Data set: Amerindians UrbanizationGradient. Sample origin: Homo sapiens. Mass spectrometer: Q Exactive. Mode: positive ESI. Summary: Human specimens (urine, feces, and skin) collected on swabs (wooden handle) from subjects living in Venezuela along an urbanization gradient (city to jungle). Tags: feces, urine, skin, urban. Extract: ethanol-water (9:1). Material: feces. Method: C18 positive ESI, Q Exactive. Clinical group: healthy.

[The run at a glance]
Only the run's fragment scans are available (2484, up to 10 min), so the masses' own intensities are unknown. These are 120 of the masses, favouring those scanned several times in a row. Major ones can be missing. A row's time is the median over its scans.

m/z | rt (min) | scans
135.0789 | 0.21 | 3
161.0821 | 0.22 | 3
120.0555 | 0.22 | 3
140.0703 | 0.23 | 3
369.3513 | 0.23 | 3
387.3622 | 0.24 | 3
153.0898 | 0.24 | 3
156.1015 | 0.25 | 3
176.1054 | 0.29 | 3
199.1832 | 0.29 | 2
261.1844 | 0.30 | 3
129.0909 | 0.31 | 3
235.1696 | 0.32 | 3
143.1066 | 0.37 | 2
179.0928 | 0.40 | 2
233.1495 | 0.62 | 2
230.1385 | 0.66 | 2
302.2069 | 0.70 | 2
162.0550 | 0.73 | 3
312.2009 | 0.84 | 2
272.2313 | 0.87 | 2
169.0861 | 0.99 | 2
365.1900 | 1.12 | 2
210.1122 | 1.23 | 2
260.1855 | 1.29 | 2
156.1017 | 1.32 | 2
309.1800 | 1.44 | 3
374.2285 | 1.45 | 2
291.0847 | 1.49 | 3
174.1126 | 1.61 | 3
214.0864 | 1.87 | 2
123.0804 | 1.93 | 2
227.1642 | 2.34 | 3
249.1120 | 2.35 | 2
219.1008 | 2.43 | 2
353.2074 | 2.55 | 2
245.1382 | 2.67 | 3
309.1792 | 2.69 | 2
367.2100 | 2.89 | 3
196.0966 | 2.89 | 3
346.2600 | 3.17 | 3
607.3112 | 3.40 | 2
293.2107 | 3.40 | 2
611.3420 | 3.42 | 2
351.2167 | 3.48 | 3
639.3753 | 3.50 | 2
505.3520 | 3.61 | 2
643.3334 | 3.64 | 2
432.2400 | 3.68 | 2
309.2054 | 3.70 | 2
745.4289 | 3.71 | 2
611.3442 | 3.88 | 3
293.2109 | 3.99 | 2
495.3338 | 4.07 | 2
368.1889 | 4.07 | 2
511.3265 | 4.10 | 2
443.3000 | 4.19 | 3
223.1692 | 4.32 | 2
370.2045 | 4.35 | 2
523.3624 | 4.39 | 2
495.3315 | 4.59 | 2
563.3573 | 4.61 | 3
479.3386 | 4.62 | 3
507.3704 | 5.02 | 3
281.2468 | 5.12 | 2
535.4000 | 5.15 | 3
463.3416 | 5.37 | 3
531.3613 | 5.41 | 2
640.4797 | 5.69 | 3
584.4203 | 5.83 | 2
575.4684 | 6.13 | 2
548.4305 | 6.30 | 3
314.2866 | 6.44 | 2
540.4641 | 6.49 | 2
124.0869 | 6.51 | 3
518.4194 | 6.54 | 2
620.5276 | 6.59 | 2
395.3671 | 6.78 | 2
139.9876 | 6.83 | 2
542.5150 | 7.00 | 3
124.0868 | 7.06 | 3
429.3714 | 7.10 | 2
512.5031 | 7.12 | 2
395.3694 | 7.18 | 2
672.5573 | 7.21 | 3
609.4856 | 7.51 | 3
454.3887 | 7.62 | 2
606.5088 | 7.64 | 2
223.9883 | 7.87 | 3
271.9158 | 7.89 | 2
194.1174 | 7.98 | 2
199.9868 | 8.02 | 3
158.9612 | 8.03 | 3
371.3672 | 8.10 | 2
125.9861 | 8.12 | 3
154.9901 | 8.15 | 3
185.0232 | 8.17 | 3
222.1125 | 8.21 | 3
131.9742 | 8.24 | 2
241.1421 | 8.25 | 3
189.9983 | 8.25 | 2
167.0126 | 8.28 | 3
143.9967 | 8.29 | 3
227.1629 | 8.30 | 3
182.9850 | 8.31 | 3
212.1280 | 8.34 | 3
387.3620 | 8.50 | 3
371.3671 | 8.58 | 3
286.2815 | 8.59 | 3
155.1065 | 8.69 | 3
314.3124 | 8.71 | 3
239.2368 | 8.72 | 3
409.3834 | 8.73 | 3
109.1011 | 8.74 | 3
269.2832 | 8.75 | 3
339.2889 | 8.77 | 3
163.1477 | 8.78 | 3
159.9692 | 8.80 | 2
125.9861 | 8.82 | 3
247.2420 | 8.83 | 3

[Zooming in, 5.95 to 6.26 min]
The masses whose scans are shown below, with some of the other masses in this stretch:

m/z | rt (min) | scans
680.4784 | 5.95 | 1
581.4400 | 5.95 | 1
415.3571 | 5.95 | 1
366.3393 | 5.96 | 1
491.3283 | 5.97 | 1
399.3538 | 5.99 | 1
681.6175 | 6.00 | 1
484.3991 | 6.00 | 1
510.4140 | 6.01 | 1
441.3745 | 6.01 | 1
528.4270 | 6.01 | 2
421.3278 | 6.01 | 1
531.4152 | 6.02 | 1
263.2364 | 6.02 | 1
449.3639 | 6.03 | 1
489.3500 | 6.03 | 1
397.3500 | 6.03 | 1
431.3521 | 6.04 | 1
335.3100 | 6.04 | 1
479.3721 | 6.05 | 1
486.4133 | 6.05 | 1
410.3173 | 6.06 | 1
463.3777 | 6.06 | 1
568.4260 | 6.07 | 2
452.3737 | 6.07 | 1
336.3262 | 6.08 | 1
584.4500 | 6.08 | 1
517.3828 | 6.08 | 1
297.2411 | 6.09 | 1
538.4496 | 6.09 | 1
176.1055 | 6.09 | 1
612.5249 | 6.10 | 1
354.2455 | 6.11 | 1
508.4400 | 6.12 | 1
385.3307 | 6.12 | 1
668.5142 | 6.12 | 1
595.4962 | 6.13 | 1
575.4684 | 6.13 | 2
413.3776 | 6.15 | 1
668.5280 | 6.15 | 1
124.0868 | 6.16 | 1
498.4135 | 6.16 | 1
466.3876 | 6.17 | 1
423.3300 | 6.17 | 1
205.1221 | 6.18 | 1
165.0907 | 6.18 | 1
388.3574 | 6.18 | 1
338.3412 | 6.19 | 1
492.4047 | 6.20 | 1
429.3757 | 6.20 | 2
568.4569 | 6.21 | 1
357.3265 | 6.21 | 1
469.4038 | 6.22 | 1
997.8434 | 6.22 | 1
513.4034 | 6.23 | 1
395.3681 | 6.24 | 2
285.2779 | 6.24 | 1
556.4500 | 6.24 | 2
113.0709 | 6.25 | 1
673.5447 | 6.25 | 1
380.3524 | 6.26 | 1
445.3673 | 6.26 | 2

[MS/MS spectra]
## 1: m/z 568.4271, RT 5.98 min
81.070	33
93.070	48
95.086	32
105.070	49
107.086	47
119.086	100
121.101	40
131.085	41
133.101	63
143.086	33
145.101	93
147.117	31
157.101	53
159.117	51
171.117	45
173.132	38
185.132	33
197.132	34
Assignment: By mass alone: 173.132 C13H17+, 171.117 C13H15+, 159.117 C12H15+, 157.101 C12H13+, 147.117 C11H15+, 145.101 C11H13+, 143.086 C11H11+, 131.085 C10H11+, 119.086 C9H11+, 107.086 C8H11+, 105.070 C8H9+, 95.086 C7H11+, 93.070 C7H9+, 81.070 C6H9+.

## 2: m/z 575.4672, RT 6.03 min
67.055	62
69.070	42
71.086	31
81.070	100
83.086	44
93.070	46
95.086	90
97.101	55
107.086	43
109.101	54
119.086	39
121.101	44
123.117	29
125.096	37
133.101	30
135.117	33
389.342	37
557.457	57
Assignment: Ion formula probably C36H63O5+. Confidence 0.86.
Peak formulas, by exact mass: m/z 67.055 C5H7+ | m/z 69.070 C5H9+ | m/z 71.086 C5H11+ | m/z 81.070 C6H9+ | m/z 83.086 C6H11+ | m/z 93.070 C7H9+ | m/z 95.086 C7H11+ | m/z 97.101 C7H13+ | m/z 107.086 C8H11+ | m/z 109.101 C8H13+ | m/z 119.086 C9H11+ | m/z 123.117 C9H15+ | m/z 125.096 C8H13O+ | m/z 389.342 C26H45O2+ | m/z 557.457 C36H61O4+ (loss of H2O)

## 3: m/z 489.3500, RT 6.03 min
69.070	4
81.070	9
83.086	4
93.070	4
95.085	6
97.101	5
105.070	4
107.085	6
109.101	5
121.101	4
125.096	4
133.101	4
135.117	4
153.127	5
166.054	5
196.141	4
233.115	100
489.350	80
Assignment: By mass alone: 109.101 C8H13+, 107.085 C8H11+, 95.085 C7H11+, 81.070 C6H9+.

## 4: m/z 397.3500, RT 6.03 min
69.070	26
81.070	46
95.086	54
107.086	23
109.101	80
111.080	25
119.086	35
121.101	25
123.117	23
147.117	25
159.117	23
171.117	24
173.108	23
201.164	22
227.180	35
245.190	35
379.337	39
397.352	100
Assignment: By mass alone: 171.117 C13H15+, 159.117 C12H15+, 147.117 C11H15+, 123.117 C9H15+, 119.086 C9H11+, 109.101 C8H13+, 107.086 C8H11+, 95.086 C7H11+, 81.070 C6H9+, 69.070 C5H9+.

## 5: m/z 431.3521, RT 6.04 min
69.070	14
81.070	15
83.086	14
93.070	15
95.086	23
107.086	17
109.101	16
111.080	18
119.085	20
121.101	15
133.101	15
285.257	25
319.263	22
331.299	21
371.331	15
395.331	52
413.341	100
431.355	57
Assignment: Composition C28H47O3+; not identified further. Confidence 1.00.
Peak formulas, by exact mass: m/z 69.070 C5H9+ | m/z 81.070 C6H9+ | m/z 83.086 C6H11+ | m/z 93.070 C7H9+ | m/z 95.086 C7H11+ | m/z 107.086 C8H11+ | m/z 109.101 C8H13+ | m/z 111.080 C7H11O+ | m/z 119.085 C9H11+ | m/z 285.257 C21H33+ | m/z 319.263 C21H35O2+ | m/z 331.299 C23H39O+ | m/z 371.331 C26H43O+ (loss of C2H4O2) | m/z 395.331 C28H43O+ (loss of 2 H2O) | m/z 413.341 C28H45O2+ (loss of H2O) | m/z 431.355 C28H47O3+ precursor

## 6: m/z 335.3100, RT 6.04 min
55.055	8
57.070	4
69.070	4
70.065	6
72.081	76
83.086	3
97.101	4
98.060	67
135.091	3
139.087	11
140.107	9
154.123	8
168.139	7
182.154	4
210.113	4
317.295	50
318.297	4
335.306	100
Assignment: By mass alone: 97.101 C7H13+, 72.081 C4H10N+, 70.065 C4H8N+, 69.070 C5H9+, 57.070 C4H9+, 55.055 C4H7+.

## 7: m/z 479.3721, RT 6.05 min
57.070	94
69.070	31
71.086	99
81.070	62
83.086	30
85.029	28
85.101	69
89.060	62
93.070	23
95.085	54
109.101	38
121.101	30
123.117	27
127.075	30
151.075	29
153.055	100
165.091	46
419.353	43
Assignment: Ion formula probably C29H51O5+. Confidence 0.78.
Peak formulas, by exact mass: m/z 57.070 C4H9+ | m/z 69.070 C5H9+ | m/z 71.086 C5H11+ | m/z 81.070 C6H9+ | m/z 83.086 C6H11+ | m/z 85.029 C4H5O2+ | m/z 85.101 C6H13+ | m/z 93.070 C7H9+ | m/z 95.085 C7H11+ | m/z 109.101 C8H13+ | m/z 123.117 C9H15+ | m/z 127.075 C7H11O2+ | m/z 151.075 C9H11O2+ | m/z 153.055 C8H9O3+ | m/z 165.091 C10H13O2+ | m/z 419.353 C27H47O3+ (loss of C2H4O2)

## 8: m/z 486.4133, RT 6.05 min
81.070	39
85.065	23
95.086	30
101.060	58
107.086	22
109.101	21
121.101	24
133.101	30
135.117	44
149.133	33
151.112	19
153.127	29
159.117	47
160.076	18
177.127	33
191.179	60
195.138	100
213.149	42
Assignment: Likely formula C28H52O5 ([M+NH4]+, ion C28H56NO5+). A better scan would help confirm this. Confidence 0.86.
Peak formulas, by exact mass: m/z 81.070 C6H9+ | m/z 85.065 C5H9O+ | m/z 95.086 C7H11+ | m/z 101.060 C5H9O2+ | m/z 107.086 C8H11+ | m/z 109.101 C8H13+ | m/z 149.133 C11H17+ | m/z 151.112 C10H15O+ | m/z 153.127 C10H17O+ | m/z 159.117 C12H15+ | m/z 160.076 C10H10NO+ | m/z 177.127 C12H17O+ | m/z 191.179 C14H23+ | m/z 195.138 C12H19O2+ | m/z 213.149 C12H21O3+

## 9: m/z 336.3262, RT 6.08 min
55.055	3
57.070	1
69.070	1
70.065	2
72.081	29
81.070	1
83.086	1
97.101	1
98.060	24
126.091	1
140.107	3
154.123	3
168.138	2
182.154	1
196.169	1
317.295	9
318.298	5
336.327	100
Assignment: Likely formula C22H41NO ([M+H]+, ion C22H42NO+). Confidence 0.94. Class: Pyrrolidines.
Peak formulas, by exact mass: m/z 55.055 C4H7+ | m/z 69.070 C5H9+ | m/z 70.065 C4H8N+ | m/z 72.081 C4H10N+ | m/z 98.060 C5H8NO+ | m/z 140.107 C8H14NO+ | m/z 154.123 C9H16NO+ | m/z 168.138 C10H18NO+ | m/z 182.154 C11H20NO+ | m/z 336.327 C22H42NO+ precursor

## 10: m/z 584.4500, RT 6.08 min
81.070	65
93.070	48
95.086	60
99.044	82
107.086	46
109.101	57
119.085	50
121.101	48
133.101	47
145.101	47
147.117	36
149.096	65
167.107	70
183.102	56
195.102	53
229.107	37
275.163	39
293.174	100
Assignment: Ion formula probably C33H62NO7+. Confidence 0.58.
Peak formulas, by exact mass: m/z 81.070 C6H9+ | m/z 93.070 C7H9+ | m/z 95.086 C7H11+ | m/z 99.044 C5H7O2+ | m/z 107.086 C8H11+ | m/z 109.101 C8H13+ | m/z 119.085 C9H11+ | m/z 145.101 C11H13+ | m/z 147.117 C11H15+ | m/z 149.096 C10H13O+ | m/z 167.107 C10H15O2+ | m/z 183.102 C10H15O3+ | m/z 195.102 C11H15O3+ | m/z 229.107 C11H17O5+ | m/z 275.163 C17H23O3+ | m/z 293.174 C17H25O4+

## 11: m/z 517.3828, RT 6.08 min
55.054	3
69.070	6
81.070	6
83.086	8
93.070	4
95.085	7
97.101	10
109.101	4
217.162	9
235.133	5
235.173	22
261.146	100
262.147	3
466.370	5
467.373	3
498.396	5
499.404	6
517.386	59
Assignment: Likely formula C30H54O5 ([M+Na]+, ion C30H54NaO5+). A better scan would help confirm this. Confidence 0.81.
Peak formulas, by exact mass: m/z 69.070 C5H9+ | m/z 81.070 C6H9+ | m/z 83.086 C6H11+ | m/z 95.085 C7H11+ | m/z 97.101 C7H13+ | m/z 109.101 C8H13+ | m/z 235.133 C14H19O3+ | m/z 261.146 C14H22NaO3+ | m/z 517.386 C30H54NaO5+ precursor

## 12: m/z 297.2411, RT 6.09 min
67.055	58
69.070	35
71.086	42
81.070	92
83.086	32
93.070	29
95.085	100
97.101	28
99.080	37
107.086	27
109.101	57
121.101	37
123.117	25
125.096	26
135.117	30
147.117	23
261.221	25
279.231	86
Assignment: Composition C18H33O3+; not identified further. A better scan would help confirm this. Confidence 0.96.
Peak formulas, by exact mass: m/z 67.055 C5H7+ | m/z 69.070 C5H9+ | m/z 71.086 C5H11+ | m/z 81.070 C6H9+ | m/z 83.086 C6H11+ | m/z 93.070 C7H9+ | m/z 95.085 C7H11+ | m/z 97.101 C7H13+ | m/z 99.080 C6H11O+ | m/z 107.086 C8H11+ | m/z 109.101 C8H13+ | m/z 123.117 C9H15+ | m/z 125.096 C8H13O+ | m/z 147.117 C11H15+ | m/z 261.221 C18H29O+ (loss of 2 H2O) | m/z 279.231 C18H31O2+ (loss of H2O)

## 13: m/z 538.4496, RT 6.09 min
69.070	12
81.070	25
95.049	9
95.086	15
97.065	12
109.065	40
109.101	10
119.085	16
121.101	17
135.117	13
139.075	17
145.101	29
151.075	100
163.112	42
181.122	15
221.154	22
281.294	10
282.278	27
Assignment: Tentative formulas, best first: C32H60NO5+ 0.31. By mass alone: 145.101 C11H13+, 119.085 C9H11+, 109.101 C8H13+, 95.086 C7H11+, 81.070 C6H9+, 69.070 C5H9+.

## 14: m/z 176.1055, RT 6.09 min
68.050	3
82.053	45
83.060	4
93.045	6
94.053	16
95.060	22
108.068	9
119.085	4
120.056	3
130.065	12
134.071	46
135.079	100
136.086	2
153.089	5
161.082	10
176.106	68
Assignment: Precursor loses C2H6O to 130.065. By mass alone: 130.065 C9H8N+.

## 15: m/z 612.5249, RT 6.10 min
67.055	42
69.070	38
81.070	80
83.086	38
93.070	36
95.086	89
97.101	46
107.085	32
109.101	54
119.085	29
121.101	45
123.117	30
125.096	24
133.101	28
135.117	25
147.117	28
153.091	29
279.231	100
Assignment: Likely the lipid FA 36:3;O4 (C36H66O6, [M+NH4]+). Confidence 0.80.
Peak formulas, by exact mass: m/z 67.055 C5H7+ | m/z 69.070 C5H9+ | m/z 81.070 C6H9+ | m/z 83.086 C6H11+ | m/z 93.070 C7H9+ | m/z 95.086 C7H11+ | m/z 97.101 C7H13+ | m/z 107.085 C8H11+ | m/z 109.101 C8H13+ | m/z 119.085 C9H11+ | m/z 123.117 C9H15+ | m/z 125.096 C8H13O+ | m/z 147.117 C11H15+ | m/z 153.091 C9H13O2+ | m/z 279.231 C18H31O2+

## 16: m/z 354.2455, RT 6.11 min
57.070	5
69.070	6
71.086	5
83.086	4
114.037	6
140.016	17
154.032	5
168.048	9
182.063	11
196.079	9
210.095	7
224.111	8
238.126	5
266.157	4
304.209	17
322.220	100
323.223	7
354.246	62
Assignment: Likely formula C20H35NO2S ([M+H]+, ion C20H36NO2S+). Confidence 0.98.
Peak formulas, by exact mass: m/z 57.070 C4H9+ | m/z 69.070 C5H9+ | m/z 71.086 C5H11+ | m/z 83.086 C6H11+ | m/z 114.037 C5H8NS+ | m/z 140.016 C6H6NOS+ | m/z 154.032 C7H8NOS+ | m/z 168.048 C8H10NOS+ | m/z 182.063 C9H12NOS+ | m/z 196.079 C10H14NOS+ | m/z 210.095 C11H16NOS+ | m/z 224.111 C12H18NOS+ | m/z 238.126 C13H20NOS+ | m/z 266.157 C15H24NOS+ (loss of C5H12O) | m/z 304.209 C19H30NS+ | m/z 322.220 C19H32NOS+ (loss of CH4O) | m/z 354.246 C20H36NO2S+ precursor

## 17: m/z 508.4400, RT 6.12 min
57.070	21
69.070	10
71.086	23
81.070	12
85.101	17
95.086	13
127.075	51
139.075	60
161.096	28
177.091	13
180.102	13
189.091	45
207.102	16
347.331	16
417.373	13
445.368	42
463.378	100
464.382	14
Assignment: By mass alone: 95.086 C7H11+, 85.101 C6H13+, 81.070 C6H9+, 71.086 C5H11+, 69.070 C5H9+, 57.070 C4H9+.

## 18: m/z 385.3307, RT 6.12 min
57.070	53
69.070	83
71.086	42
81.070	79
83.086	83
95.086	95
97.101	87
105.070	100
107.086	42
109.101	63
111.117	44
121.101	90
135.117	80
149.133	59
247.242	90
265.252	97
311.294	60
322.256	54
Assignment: Likely the lipid MG 20:1 (C23H44O4, [M+H]+). Confidence 0.73.
Peak formulas, by exact mass: m/z 57.070 C4H9+ | m/z 69.070 C5H9+ | m/z 71.086 C5H11+ | m/z 81.070 C6H9+ | m/z 83.086 C6H11+ | m/z 95.086 C7H11+ | m/z 97.101 C7H13+ | m/z 105.070 C8H9+ | m/z 107.086 C8H11+ | m/z 109.101 C8H13+ | m/z 111.117 C8H15+ | m/z 149.133 C11H17+ | m/z 265.252 C18H33O+ | m/z 311.294 C20H39O2+ (loss of C3H6O2)

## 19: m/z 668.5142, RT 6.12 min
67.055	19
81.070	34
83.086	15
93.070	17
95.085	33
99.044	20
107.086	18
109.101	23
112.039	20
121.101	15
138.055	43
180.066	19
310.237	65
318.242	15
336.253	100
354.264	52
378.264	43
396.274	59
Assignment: Ion formula probably C38H70NO8+. A better scan would help confirm this. Confidence 0.68.
Peak formulas, by exact mass: m/z 67.055 C5H7+ | m/z 81.070 C6H9+ | m/z 83.086 C6H11+ | m/z 93.070 C7H9+ | m/z 95.085 C7H11+ | m/z 99.044 C5H7O2+ | m/z 107.086 C8H11+ | m/z 109.101 C8H13+ | m/z 180.066 C9H10NO3+ | m/z 310.237 C18H32NO3+ | m/z 318.242 C20H32NO2+ | m/z 336.253 C20H34NO3+ | m/z 354.264 C20H36NO4+ | m/z 378.264 C22H36NO4+ | m/z 396.274 C22H38NO5+

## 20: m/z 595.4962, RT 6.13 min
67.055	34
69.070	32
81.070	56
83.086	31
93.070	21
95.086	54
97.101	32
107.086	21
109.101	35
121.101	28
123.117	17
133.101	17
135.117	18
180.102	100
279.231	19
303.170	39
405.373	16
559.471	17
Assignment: Comes out with scan 15, and together they fit one molecule, C36H66O6, as [M+NH4]+ there and [M+H]+ here. Going by this scan only: By mass alone: 123.117 C9H15+, 109.101 C8H13+, 107.086 C8H11+, 97.101 C7H13+, 95.086 C7H11+, 93.070 C7H9+, 83.086 C6H11+, 81.070 C6H9+, 69.070 C5H9+, 67.055 C5H7+.

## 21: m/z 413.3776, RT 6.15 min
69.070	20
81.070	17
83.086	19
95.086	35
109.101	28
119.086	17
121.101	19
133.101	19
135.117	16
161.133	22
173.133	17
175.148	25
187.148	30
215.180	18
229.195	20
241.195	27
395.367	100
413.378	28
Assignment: Composition C29H49O+; not identified further. Confidence 0.99.
Peak formulas, by exact mass: m/z 69.070 C5H9+ | m/z 81.070 C6H9+ | m/z 83.086 C6H11+ | m/z 95.086 C7H11+ | m/z 109.101 C8H13+ | m/z 119.086 C9H11+ | m/z 161.133 C12H17+ | m/z 173.133 C13H17+ | m/z 175.148 C13H19+ | m/z 187.148 C14H19+ | m/z 215.180 C16H23+ | m/z 229.195 C17H25+ | m/z 241.195 C18H25+ | m/z 395.367 C29H47+ (loss of H2O) | m/z 413.378 C29H49O+ precursor
Candidates for C29H52O3 [M+H-2H2O]+, with the chance of each: 0.06 CCC(CCC(C)C1CCC2C3CC(O)C4(O)CC(O)CCC4(C)C3CCC12C)C(C)C | 0.04 CCC(CCC(C)C1CCC2C3C(O)CC4(O)CC(O)CCC4(C)C3CCC12C)C(C)C | 0.90 something else

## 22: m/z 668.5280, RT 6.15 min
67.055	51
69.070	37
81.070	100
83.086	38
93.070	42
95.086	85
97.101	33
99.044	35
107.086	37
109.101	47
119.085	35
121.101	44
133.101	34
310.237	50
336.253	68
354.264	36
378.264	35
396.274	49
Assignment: Tentative formulas, best first: C42H70NO5+ 0.14. By mass alone: 119.085 C9H11+, 109.101 C8H13+, 107.086 C8H11+, 97.101 C7H13+, 95.086 C7H11+, 93.070 C7H9+, 83.086 C6H11+, 81.070 C6H9+, 69.070 C5H9+, 67.055 C5H7+.

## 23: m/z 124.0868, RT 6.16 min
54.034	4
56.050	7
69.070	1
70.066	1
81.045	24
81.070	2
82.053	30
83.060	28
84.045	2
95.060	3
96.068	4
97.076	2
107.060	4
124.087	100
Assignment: Composition C6H10N3+; not identified further. Confidence 1.00.
Peak formulas, by exact mass: m/z 54.034 C3H4N+ (loss of C3H6N2) | m/z 56.050 C3H6N+ (loss of C3H4N2) | m/z 81.045 C4H5N2+ (loss of C2H5N) | m/z 83.060 C4H7N2+ (loss of C2H3N) | m/z 95.060 C5H7N2+ (loss of CH3N) | m/z 97.076 C5H9N2+ (loss of HCN) | m/z 107.060 C6H7N2+ (loss of NH3) | m/z 124.087 C6H10N3+ precursor

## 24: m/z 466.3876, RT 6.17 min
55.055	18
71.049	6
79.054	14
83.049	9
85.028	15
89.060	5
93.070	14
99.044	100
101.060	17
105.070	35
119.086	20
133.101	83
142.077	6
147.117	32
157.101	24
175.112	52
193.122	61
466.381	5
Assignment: Likely formula C28H48O4 ([M+NH4]+, ion C28H52NO4+). Confidence 0.96.
Peak formulas, by exact mass: m/z 55.055 C4H7+ | m/z 71.049 C4H7O+ | m/z 79.054 C6H7+ | m/z 83.049 C5H7O+ | m/z 85.028 C4H5O2+ | m/z 93.070 C7H9+ | m/z 99.044 C5H7O2+ | m/z 101.060 C5H9O2+ | m/z 105.070 C8H9+ | m/z 119.086 C9H11+ | m/z 147.117 C11H15+ | m/z 157.101 C12H13+ | m/z 175.112 C12H15O+ | m/z 193.122 C12H17O2+

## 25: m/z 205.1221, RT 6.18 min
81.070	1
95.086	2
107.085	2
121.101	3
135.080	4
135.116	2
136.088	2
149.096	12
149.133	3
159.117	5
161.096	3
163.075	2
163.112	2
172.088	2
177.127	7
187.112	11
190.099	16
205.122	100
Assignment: Composition C13H17O2+; not identified further. Confidence 1.00.
Peak formulas, by exact mass: m/z 81.070 C6H9+ | m/z 95.086 C7H11+ | m/z 107.085 C8H11+ (loss of C5H6O2) | m/z 135.080 C9H11O+ (loss of C4H6O) | m/z 136.088 C9H12O+• | m/z 149.096 C10H13O+ (loss of C3H4O) | m/z 149.133 C11H17+ (loss of C2O2) | m/z 159.117 C12H15+ (loss of CH2O2) | m/z 161.096 C11H13O+ (loss of C2H4O) | m/z 163.075 C10H11O2+ (loss of C3H6) | m/z 163.112 C11H15O+ (loss of C2H2O) | m/z 172.088 C12H12O+• | m/z 177.127 C12H17O+ (loss of CO) | m/z 187.112 C13H15O+ (loss of H2O) | m/z 190.099 C12H14O2+• | m/z 205.122 C13H17O2+ precursor

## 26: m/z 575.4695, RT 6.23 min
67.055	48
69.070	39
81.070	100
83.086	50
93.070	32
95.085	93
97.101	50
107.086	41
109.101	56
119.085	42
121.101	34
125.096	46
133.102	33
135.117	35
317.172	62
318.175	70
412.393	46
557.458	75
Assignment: Ion formula probably C36H63O5+. A better scan would help confirm this. Confidence 0.74.
Peak formulas, by exact mass: m/z 67.055 C5H7+ | m/z 69.070 C5H9+ | m/z 81.070 C6H9+ | m/z 83.086 C6H11+ | m/z 93.070 C7H9+ | m/z 95.085 C7H11+ | m/z 97.101 C7H13+ | m/z 107.086 C8H11+ | m/z 109.101 C8H13+ | m/z 119.085 C9H11+ | m/z 125.096 C8H13O+ | m/z 557.458 C36H61O4+ (loss of H2O)

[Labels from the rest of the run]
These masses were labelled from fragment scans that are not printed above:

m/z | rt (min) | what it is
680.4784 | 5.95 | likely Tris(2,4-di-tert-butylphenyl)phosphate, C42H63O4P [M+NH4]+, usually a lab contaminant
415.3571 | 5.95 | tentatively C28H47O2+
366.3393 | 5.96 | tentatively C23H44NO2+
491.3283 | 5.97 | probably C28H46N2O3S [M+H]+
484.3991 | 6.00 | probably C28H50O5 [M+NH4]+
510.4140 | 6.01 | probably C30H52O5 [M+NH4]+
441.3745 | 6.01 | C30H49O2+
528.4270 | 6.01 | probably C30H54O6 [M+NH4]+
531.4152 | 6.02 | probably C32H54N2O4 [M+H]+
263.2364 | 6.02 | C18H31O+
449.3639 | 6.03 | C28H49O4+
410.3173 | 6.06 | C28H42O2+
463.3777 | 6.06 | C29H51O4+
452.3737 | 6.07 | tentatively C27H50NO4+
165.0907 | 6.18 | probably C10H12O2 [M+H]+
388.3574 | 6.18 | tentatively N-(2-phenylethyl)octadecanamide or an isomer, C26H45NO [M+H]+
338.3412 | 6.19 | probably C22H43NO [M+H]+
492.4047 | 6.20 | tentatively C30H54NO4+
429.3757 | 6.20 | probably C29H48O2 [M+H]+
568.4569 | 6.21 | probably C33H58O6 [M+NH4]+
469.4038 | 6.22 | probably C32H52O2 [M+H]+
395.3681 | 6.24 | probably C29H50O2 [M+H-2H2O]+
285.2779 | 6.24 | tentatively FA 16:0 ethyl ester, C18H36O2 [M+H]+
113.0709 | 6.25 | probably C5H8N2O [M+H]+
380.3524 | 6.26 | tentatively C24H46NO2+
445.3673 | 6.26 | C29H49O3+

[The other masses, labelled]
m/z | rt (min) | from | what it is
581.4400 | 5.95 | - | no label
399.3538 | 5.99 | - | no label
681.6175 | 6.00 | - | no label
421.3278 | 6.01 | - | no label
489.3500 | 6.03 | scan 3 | no label
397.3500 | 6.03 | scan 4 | no label
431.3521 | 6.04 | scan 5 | C28H47O3+
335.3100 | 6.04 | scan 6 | no label
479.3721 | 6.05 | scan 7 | tentatively C29H51O5+
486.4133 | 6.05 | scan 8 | probably C28H52O5 [M+NH4]+
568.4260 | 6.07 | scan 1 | no label
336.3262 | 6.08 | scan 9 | probably C22H41NO [M+H]+
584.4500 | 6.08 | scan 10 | tentatively C33H62NO7+
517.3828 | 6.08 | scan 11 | probably C30H54O5 [M+Na]+
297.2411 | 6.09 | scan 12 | probably C18H33O3+
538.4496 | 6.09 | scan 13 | no label
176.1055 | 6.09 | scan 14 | no label
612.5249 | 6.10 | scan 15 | likely FA 36:3;O4, C36H66O6 [M+NH4]+
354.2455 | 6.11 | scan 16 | probably C20H35NO2S [M+H]+
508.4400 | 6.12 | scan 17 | no label
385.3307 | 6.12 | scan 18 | likely MG 20:1, C23H44O4 [M+H]+
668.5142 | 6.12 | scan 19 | tentatively C38H70NO8+
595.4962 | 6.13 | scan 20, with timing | probably [M+H]+ of the molecule that gives 612.5249 (likely FA 36:3;O4)
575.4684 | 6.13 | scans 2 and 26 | tentatively C36H63O5+
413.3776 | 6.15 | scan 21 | C29H49O+
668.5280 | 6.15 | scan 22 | no label
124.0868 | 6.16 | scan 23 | C6H10N3+
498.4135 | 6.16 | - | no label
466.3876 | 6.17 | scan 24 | probably C28H48O4 [M+NH4]+
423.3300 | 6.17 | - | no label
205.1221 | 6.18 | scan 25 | C13H17O2+
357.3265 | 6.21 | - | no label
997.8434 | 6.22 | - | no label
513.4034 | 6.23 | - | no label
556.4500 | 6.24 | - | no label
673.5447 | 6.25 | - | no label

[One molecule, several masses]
- At 6.10 min, 2 masses probably come from one molecule, likely FA 36:3;O4 (C36H66O6): 612.5249 [M+NH4]+ and 595.4962 [M+H]+.